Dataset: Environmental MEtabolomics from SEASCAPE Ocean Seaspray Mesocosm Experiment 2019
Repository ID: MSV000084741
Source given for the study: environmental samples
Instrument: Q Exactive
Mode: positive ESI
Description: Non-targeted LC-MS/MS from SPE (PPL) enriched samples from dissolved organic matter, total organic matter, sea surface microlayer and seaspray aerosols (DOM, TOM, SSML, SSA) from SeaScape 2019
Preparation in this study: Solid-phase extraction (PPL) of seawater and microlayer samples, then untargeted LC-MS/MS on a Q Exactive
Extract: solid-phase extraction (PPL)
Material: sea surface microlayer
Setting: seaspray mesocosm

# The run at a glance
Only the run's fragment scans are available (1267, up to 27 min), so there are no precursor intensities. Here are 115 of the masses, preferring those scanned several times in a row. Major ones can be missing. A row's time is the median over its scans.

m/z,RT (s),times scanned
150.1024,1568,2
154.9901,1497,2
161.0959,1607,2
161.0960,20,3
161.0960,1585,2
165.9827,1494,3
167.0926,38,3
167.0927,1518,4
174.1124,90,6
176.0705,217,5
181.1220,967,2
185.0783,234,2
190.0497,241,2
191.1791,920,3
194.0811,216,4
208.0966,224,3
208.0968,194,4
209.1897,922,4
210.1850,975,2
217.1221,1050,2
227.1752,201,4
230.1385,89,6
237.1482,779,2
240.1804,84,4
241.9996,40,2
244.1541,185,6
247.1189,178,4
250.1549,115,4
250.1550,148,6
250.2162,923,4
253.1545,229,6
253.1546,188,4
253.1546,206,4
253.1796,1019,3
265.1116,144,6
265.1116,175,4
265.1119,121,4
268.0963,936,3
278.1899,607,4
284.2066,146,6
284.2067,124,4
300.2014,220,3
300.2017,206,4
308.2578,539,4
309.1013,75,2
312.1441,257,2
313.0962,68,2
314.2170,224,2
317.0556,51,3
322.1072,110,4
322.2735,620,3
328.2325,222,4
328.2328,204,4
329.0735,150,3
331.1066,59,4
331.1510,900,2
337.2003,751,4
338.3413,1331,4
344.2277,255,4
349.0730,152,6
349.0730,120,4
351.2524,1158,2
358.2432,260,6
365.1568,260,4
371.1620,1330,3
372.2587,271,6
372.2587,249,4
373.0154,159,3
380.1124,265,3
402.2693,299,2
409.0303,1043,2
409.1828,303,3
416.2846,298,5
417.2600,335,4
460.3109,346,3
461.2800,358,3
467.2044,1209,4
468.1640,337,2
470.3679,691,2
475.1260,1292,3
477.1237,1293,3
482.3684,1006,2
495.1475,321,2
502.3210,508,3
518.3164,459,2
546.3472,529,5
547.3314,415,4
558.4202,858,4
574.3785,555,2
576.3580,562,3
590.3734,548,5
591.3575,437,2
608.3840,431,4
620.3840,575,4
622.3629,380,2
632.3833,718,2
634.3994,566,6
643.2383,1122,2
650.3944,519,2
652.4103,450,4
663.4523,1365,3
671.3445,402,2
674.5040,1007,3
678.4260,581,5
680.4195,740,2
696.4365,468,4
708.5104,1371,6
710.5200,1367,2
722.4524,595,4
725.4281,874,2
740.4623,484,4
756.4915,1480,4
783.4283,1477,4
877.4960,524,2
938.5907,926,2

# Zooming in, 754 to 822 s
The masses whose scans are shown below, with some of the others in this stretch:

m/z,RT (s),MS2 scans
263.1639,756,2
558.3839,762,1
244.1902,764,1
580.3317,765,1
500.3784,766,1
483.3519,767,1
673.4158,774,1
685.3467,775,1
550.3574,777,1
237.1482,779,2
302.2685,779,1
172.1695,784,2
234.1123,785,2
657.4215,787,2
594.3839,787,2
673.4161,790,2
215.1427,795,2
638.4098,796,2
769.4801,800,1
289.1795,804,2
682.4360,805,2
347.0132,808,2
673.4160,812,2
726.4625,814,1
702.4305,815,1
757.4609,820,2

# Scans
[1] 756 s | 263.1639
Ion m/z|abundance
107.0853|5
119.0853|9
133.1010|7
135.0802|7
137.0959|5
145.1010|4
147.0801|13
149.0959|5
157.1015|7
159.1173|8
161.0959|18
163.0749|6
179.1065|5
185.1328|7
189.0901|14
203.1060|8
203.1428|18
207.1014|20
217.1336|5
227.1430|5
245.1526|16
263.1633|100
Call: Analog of Terrecyclic Acid (C=C1C(=O)CC2C3CCC(C(=O)O)C12CC3(C)C); mass difference +14.0157, +CH2. So [M+H]+ of C16H22O3. Treat the relationship as a lead only.
Annotated peaks:
263.1633: C16H23O3+ (precursor)
245.1526: C16H21O2+ (H2O lost)
227.1430: C16H19O+ (2 H2O lost)
207.1014: C12H15O3+ (C4H8 lost)
203.1428: C14H19O+ (C2H4O2 lost)
189.0901: C12H13O2+ (C4H10O lost)
185.1328: C14H17+ (C2H6O3 lost)
179.1065: C11H15O2+ (C5H8O lost)
161.0959: C11H13O+ (C5H10O2 lost)
159.1173: C12H15+ (C4H8O3 lost)
157.1015: C12H13+ (C4H10O3 lost)
147.0801: C10H11O+ (C6H12O2 lost)
145.1010: C11H13+ (C5H10O3 lost)
137.0959: C9H13O+ (C7H10O2 lost)
133.1010: C10H13+ (C6H10O3 lost)
119.0853: C9H11+ (C7H12O3 lost)
107.0853: C8H11+ (C8H12O3 lost)

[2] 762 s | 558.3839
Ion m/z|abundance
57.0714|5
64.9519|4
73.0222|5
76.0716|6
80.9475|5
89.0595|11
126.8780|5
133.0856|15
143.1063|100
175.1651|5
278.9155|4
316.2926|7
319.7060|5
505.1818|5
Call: Fragments with one fitting formula: 143.1063 C8H15O2+, 133.0856 C6H13O3+, 89.0595 C4H9O2+. Candidate ion formulas, none certain: C26H56NO11+ 0.24.

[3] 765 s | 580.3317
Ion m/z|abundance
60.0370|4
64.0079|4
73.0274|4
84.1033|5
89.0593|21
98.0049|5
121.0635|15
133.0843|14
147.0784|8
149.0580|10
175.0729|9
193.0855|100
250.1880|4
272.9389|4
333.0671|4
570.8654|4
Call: Composition C27H50NO12+; not identified further.
Annotated peaks:
193.0855: C11H13O3+
121.0635: C8H9O+
89.0593: C4H9O2+
73.0274: C3H5O2+

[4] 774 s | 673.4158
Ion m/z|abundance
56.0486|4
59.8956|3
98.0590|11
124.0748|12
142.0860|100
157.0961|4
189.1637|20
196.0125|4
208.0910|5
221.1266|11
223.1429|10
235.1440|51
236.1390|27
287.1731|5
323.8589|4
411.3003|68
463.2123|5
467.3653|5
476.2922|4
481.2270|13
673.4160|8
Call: Tentative composition C36H57N4O8+.
Annotated peaks:
673.4160: C36H57N4O8+ (precursor)
481.2270: C22H33N4O8+ (C14H24 lost)
411.3003: C26H39N2O2+
236.1390: C12H18N3O2+
235.1440: C13H19N2O2+
223.1429: C12H19N2O2+
189.1637: C14H21+
157.0961: C7H13N2O2+
142.0860: C7H12NO2+
124.0748: C7H10NO+
98.0590: C5H8NO+

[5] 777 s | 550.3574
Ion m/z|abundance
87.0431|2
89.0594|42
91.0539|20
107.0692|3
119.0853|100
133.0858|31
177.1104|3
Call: Fragments with one fitting formula: 133.0858 C6H13O3+, 119.0853 C9H11+, 91.0539 C7H7+, 89.0594 C4H9O2+. Often a marker: 133.0858 (polyethylene glycol unit), 91.0539 (benzyl or tropylium), 89.0594 (polyethylene glycol unit); isomers are possible.

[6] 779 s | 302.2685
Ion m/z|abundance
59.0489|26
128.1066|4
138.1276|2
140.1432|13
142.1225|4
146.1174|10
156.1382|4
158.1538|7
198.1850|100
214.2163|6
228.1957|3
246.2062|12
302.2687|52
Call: Composition C17H36NO3+; not identified further.
Annotated peaks:
302.2687: C17H36NO3+ (precursor)
246.2062: C13H28NO3+ (C4H8 lost)
214.2163: C13H28NO+ (C4H8O2 lost)
198.1850: C12H24NO+ (C5H12O2 lost)
158.1538: C9H20NO+ (C8H16O2 lost)
156.1382: C9H18NO+ (C8H18O2 lost)
146.1174: C7H16NO2+ (C10H20O lost)
140.1432: C9H18N+ (C8H18O3 lost)
59.0489: C3H7O+

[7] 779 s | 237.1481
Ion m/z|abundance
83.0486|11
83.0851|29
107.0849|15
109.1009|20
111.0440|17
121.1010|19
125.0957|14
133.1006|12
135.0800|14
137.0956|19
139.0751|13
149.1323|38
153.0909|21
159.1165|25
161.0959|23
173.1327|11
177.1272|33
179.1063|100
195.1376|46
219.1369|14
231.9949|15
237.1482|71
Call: Composition C14H21O3+; not identified further.
Annotated peaks:
237.1482: C14H21O3+ (precursor)
219.1369: C14H19O2+ (H2O lost)
195.1376: C12H19O2+ (C2H2O lost)
179.1063: C11H15O2+ (C3H6O lost)
177.1272: C12H17O+ (C2H4O2 lost)
173.1327: C13H17+ (CH2O2 + H2O lost)
161.0959: C11H13O+ (C3H8O2 lost)
159.1165: C12H15+ (C2H6O3 lost)
153.0909: C9H13O2+ (C5H8O lost)
149.1323: C11H17+ (C3H4O3 lost)
139.0751: C8H11O2+ (C6H10O lost)
137.0956: C9H13O+ (C5H8O2 lost)
135.0800: C9H11O+ (C5H10O2 lost)
133.1006: C10H13+ (C4H8O3 lost)
125.0957: C8H13O+ (C6H8O2 lost)
121.1010: C9H13+ (C5H8O3 lost)
111.0440: C6H7O2+ (C8H14O lost)
109.1009: C8H13+ (C6H8O3 lost)
107.0849: C8H11+ (C6H10O3 lost)
83.0851: C6H11+ (C8H10O3 lost)
83.0486: C5H7O+ (C9H14O2 lost)

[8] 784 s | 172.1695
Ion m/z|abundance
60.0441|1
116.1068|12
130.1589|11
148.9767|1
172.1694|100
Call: C10H22NO+; most likely C10H21NO as [M+H]+. No structure assigned.
Annotated peaks:
172.1694: C10H22NO+ (precursor)
130.1589: C8H20N+ (C2H2O lost)
116.1068: C6H14NO+ (C4H8 lost)
60.0441: C2H6NO+ (C8H16 lost)
Structure candidates for C10H21NO [M+H]+, most likely first:
0.17 N,N-Dibutylacetamide, CCCCN(CCCC)C(C)=O
0.83 none of these

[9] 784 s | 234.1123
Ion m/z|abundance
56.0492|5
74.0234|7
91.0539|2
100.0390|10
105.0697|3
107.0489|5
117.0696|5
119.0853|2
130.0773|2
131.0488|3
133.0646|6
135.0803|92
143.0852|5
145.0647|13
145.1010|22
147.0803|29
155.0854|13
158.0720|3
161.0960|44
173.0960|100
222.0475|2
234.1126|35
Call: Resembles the [M+H]+ spectrum of Metaxalone (Cc1cc(C)cc(OCC2CNC(=O)O2)c1, m/z 222.1125); the precursor differs by +C. That gives C13H15NO3 ([M+H]+). The formula is firmer than the structure.
Annotated peaks:
234.1126: C13H16NO3+ (precursor)
173.0960: C12H13O+ (CH3NO2 lost)
161.0960: C11H13O+ (C2H3NO2 lost)
155.0854: C12H11+ (CH5NO3 lost)
147.0803: C10H11O+ (C3H5NO2 lost)
145.1010: C11H13+ (C2H3NO3 lost)
145.0647: C10H9O+ (C3H7NO2 lost)
143.0852: C11H11+ (C2H5NO3 lost)
135.0803: C9H11O+ (C4H5NO2 lost)
131.0488: C9H7O+ (C4H9NO2 lost)
119.0853: C9H11+ (C4H5NO3 lost)
117.0696: C9H9+ (C4H7NO3 lost)
107.0489: C7H7O+ (C6H9NO2 lost)
105.0697: C8H9+ (C5H7NO3 lost)
100.0390: C4H6NO2+ (C9H10O lost)
91.0539: C7H7+ (C6H9NO3 lost)
74.0234: C2H4NO2+ (C11H12O lost)
56.0492: C3H6N+ (C10H10O3 lost)

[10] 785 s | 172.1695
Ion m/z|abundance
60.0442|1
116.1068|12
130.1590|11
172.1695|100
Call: Likely N,N-Dibutylacetamide, CCCCN(CCCC)C(C)=O (C10H21NO, [M+H]+).
Annotated peaks:
172.1695: C10H22NO+ (precursor)
130.1590: C8H20N+ (C2H2O lost)
116.1068: C6H14NO+ (*N(CCCC)C(C)=O)
60.0442: C2H6NO+ (C8H16 lost)
Structure candidates for C10H21NO [M+H]+, most likely first:
0.71 N,N-Dibutylacetamide, CCCCN(CCCC)C(C)=O
0.29 none of these

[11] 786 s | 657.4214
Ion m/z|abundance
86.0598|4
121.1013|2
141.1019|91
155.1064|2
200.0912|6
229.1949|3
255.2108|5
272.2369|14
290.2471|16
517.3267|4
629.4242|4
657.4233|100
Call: Fragments with one fitting formula: 141.1019 C7H13N2O+. Candidate ion formulas, none certain: C36H57N4O7+ 0.10.

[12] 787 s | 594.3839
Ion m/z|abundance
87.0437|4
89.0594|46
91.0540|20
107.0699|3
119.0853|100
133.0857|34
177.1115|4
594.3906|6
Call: Candidate ion formulas, none certain: C29H56NO11+ 0.79. If C29H56NO11+: fragment formulas: 177.1115 C8H17O4+, 133.0857 C6H13O3+, 119.0853 C9H11+, 91.0540 C7H7+, 89.0594 C4H9O2+.

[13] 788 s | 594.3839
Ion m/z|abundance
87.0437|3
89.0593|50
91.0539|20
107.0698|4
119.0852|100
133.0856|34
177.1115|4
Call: Candidate ion formulas, none certain: C29H56NO11+ 0.59. If C29H56NO11+: fragments: 177.1115 C8H17O4+, 133.0856 C6H13O3+, 119.0852 C9H11+, 91.0539 C7H7+, 89.0593 C4H9O2+.

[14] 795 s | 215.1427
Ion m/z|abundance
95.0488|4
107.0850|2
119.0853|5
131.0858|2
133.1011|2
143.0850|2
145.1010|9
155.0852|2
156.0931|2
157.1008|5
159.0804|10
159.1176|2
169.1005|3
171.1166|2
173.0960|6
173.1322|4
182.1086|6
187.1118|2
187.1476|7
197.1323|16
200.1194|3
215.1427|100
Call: Composition C15H19O+; not identified further.
Annotated peaks:
215.1427: C15H19O+ (precursor)
200.1194: C14H16O+•
197.1323: C15H17+ (H2O lost)
187.1476: C14H19+ (CO lost)
187.1118: C13H15O+ (C2H4 lost)
182.1086: C14H14+•
173.1322: C13H17+ (C2H2O lost)
173.0960: C12H13O+ (C3H6 lost)
171.1166: C13H15+ (C2H4O lost)
169.1005: C13H13+ (C2H6O lost)
159.0804: C11H11O+ (C4H8 lost)
157.1008: C12H13+ (C3H6O lost)
156.0931: C12H12+•
155.0852: C12H11+ (C3H8O lost)
145.1010: C11H13+ (C4H6O lost)
143.0850: C11H11+ (C4H8O lost)
133.1011: C10H13+ (C5H6O lost)
131.0858: C10H11+ (C5H8O lost)
119.0853: C9H11+ (C6H8O lost)
107.0850: C8H11+ (C7H8O lost)
95.0488: C6H7O+ (C9H12 lost)

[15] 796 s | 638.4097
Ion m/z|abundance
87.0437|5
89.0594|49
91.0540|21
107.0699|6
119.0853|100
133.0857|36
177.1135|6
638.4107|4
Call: Candidate ion formulas, none certain: C31H60NO12+ 0.72. If C31H60NO12+: assigned product ions: 133.0857 C6H13O3+, 119.0853 C9H11+, 107.0699 C4H11O3+, 91.0540 C7H7+, 89.0594 C4H9O2+, 87.0437 C4H7O2+.

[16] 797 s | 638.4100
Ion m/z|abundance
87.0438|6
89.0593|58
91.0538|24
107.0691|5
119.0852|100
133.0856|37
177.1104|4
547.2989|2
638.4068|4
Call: Fragments with one fitting formula: 133.0856 C6H13O3+, 119.0852 C9H11+, 91.0538 C7H7+, 89.0593 C4H9O2+, 87.0438 C4H7O2+. Often a marker: 133.0856 (polyethylene glycol unit), 91.0538 (benzyl or tropylium), 89.0593 (polyethylene glycol unit); isomers are possible.

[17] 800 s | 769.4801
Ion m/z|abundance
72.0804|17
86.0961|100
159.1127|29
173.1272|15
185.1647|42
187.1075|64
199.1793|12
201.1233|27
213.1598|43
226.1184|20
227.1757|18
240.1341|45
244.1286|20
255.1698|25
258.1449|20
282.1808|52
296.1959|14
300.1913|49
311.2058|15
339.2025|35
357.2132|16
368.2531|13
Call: C36H65N8O10+; most likely C36H64N8O10 as [M+H]+. No structure assigned. Class: Carboxylic acids and derivatives.
Annotated peaks:
368.2531: C19H34N3O4+
311.2058: C14H31O7+
296.1959: C15H26N3O3+
282.1808: C14H24N3O3+
255.1698: C13H23N2O3+
244.1286: C10H18N3O4+
240.1341: C11H18N3O3+
227.1757: C12H23N2O2+
226.1184: C10H16N3O3+
213.1598: C11H21N2O2+
201.1233: C9H17N2O3+
199.1793: C11H23N2O+
187.1075: C8H15N2O3+
185.1647: C10H21N2O+
173.1272: C8H17N2O2+
159.1127: C7H15N2O2+
86.0961: C5H12N+
72.0804: C4H10N+

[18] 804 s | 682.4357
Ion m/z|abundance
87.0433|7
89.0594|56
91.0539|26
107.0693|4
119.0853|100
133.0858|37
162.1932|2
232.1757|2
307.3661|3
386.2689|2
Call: Fragments with one fitting formula: 133.0858 C6H13O3+, 119.0853 C9H11+, 91.0539 C7H7+, 89.0594 C4H9O2+, 87.0433 C4H7O2+. Often a marker: 133.0858 (polyethylene glycol unit), 91.0539 (benzyl or tropylium), 89.0594 (polyethylene glycol unit); isomers are possible.

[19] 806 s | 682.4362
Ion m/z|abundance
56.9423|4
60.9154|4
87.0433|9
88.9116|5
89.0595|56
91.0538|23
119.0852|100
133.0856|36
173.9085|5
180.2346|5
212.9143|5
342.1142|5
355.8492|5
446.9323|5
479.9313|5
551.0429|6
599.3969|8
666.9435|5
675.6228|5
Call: Candidate ion formulas, none certain: C33H64NO13+ 0.56. The first would be C33H60O13 as [M+NH4]+. If C33H64NO13+: fragment formulas: 599.3969 C29H59O12+, 133.0856 C6H13O3+, 119.0852 C9H11+, 91.0538 C7H7+, 89.0595 C4H9O2+, 87.0433 C4H7O2+.

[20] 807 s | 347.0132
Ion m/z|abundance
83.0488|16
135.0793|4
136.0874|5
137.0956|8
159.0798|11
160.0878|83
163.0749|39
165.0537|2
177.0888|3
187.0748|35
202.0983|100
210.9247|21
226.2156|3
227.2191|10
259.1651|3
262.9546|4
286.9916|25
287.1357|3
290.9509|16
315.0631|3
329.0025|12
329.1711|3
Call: Losses from the precursor: H2O to 329.0025, C4H8 to 290.9509, C2H4O2 to 286.9916. Fragments with one fitting formula: 137.0956 C9H13O+, 83.0488 C5H7O+.

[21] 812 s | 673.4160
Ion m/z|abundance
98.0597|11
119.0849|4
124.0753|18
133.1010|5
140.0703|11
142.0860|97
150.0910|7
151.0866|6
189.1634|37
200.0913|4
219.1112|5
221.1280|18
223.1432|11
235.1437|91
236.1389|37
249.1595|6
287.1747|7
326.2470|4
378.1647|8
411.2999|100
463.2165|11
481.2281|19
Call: Tentative composition C36H57N4O8+.
Annotated peaks:
481.2281: C22H33N4O8+ (C14H24 lost)
463.2165: C22H31N4O7+
411.2999: C26H39N2O2+
378.1647: C18H24N3O6+
326.2470: C22H32NO+
287.1747: C17H23N2O2+
249.1595: C14H21N2O2+
236.1389: C12H18N3O2+
235.1437: C13H19N2O2+
223.1432: C12H19N2O2+
221.1280: C12H17N2O2+
200.0913: C9H14NO4+
189.1634: C14H21+
151.0866: C8H11N2O+
150.0910: C9H12NO+
142.0860: C7H12NO2+
140.0703: C7H10NO2+
133.1010: C10H13+
124.0753: C7H10NO+
119.0849: C9H11+
98.0597: C5H8NO+

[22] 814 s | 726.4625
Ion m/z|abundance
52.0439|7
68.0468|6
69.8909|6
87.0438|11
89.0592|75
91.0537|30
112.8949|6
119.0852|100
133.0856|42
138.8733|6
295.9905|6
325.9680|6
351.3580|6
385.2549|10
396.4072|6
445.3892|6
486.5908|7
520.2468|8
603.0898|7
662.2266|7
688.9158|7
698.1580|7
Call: Fragments with one fitting formula: 133.0856 C6H13O3+, 119.0852 C9H11+, 91.0537 C7H7+, 89.0592 C4H9O2+, 87.0438 C4H7O2+. Often a marker: 133.0856 (polyethylene glycol unit), 91.0537 (benzyl or tropylium), 89.0592 (polyethylene glycol unit); isomers are possible.

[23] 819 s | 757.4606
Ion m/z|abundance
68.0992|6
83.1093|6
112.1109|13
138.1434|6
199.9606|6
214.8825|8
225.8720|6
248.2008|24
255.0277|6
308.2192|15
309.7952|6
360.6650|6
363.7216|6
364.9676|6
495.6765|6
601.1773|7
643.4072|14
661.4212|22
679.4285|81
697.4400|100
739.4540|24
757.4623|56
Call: C42H65N2O10+; most likely C42H64N2O10 as [M+H]+. No structure assigned.
Annotated peaks:
757.4623: C42H65N2O10+ (precursor)
697.4400: C40H61N2O8+ (C2H4O2 lost)
679.4285: C40H59N2O7+ (C2H6O3 lost)
661.4212: C40H57N2O6+
643.4072: C40H55N2O5+
248.2008: C16H26NO+
112.1109: C7H14N+
Structure candidates for C42H64N2O10 [M+H]+, most likely first:
0.05 CNCCNCC1(O)C2OC(=O)C=C2C2C(CC3(O)C2(C)CCC2C3(O)CC3CC(C(C)C4CCCC4)CCC4C(O)CCC2(C=O)C34OC(C)=O)C1O (in silico)
0.03 CNCCNCC1(O)C2OC(=O)C=C2C2C(CC3(OC(C)=O)C2(C)CCC2C3(O)CC3CC(C(C)C4CCCC4)CCC4C(O)CCC2(C=O)C34O)C1O (in silico)
0.03 CNCCNCC1(O)C2OC(=O)C=C2C2C(CC3(O)C2(C)CCC2C3(O)CC3CC(C(C)C4CCCC4)CCC4C(OC(C)=O)CCC2(C=O)C34O)C1O (in silico)
0.89 none of these

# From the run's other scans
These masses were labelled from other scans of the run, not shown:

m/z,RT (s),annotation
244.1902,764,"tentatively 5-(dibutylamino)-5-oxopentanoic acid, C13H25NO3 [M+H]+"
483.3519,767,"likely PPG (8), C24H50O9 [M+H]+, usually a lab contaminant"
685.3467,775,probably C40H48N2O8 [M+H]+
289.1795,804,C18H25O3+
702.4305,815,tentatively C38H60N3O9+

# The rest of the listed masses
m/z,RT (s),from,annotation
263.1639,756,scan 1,probably C16H22O3 [M+H]+
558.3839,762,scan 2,unknown
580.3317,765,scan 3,C27H50NO12+
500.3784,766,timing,"probably [M+NH4]+ of the molecule that gives 483.3519 (likely PPG (8)), usually a lab contaminant"
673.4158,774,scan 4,tentatively C36H57N4O8+
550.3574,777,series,"probably a PEG-type polymer or detergent, one of a series with steps of C2H4O"
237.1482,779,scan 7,C14H21O3+
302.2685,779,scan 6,C17H36NO3+
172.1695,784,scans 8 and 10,"likely N,N-Dibutylacetamide, C10H21NO [M+H]+, usually a lab contaminant"
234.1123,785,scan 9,probably C13H15NO3 [M+H]+
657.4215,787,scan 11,unknown
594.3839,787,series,"probably a PEG-type polymer or detergent, one of a series with steps of C2H4O"
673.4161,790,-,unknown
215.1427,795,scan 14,C15H19O+
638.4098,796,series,"probably a PEG-type polymer or detergent, one of a series with steps of C2H4O"
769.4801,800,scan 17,probably C36H64N8O10 [M+H]+
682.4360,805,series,"probably a PEG-type polymer or detergent, one of a series with steps of C2H4O"
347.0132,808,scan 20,unknown
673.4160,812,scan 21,tentatively C36H57N4O8+
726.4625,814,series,"probably a PEG-type polymer or detergent, one of a series with steps of C2H4O"
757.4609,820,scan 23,probably C42H64N2O10 [M+H]+

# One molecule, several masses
- At 767 s, 2 masses probably come from one molecule, likely PPG (8) (C24H50O9), usually a lab contaminant: 483.3519 [M+H]+ and 500.3784 [M+NH4]+.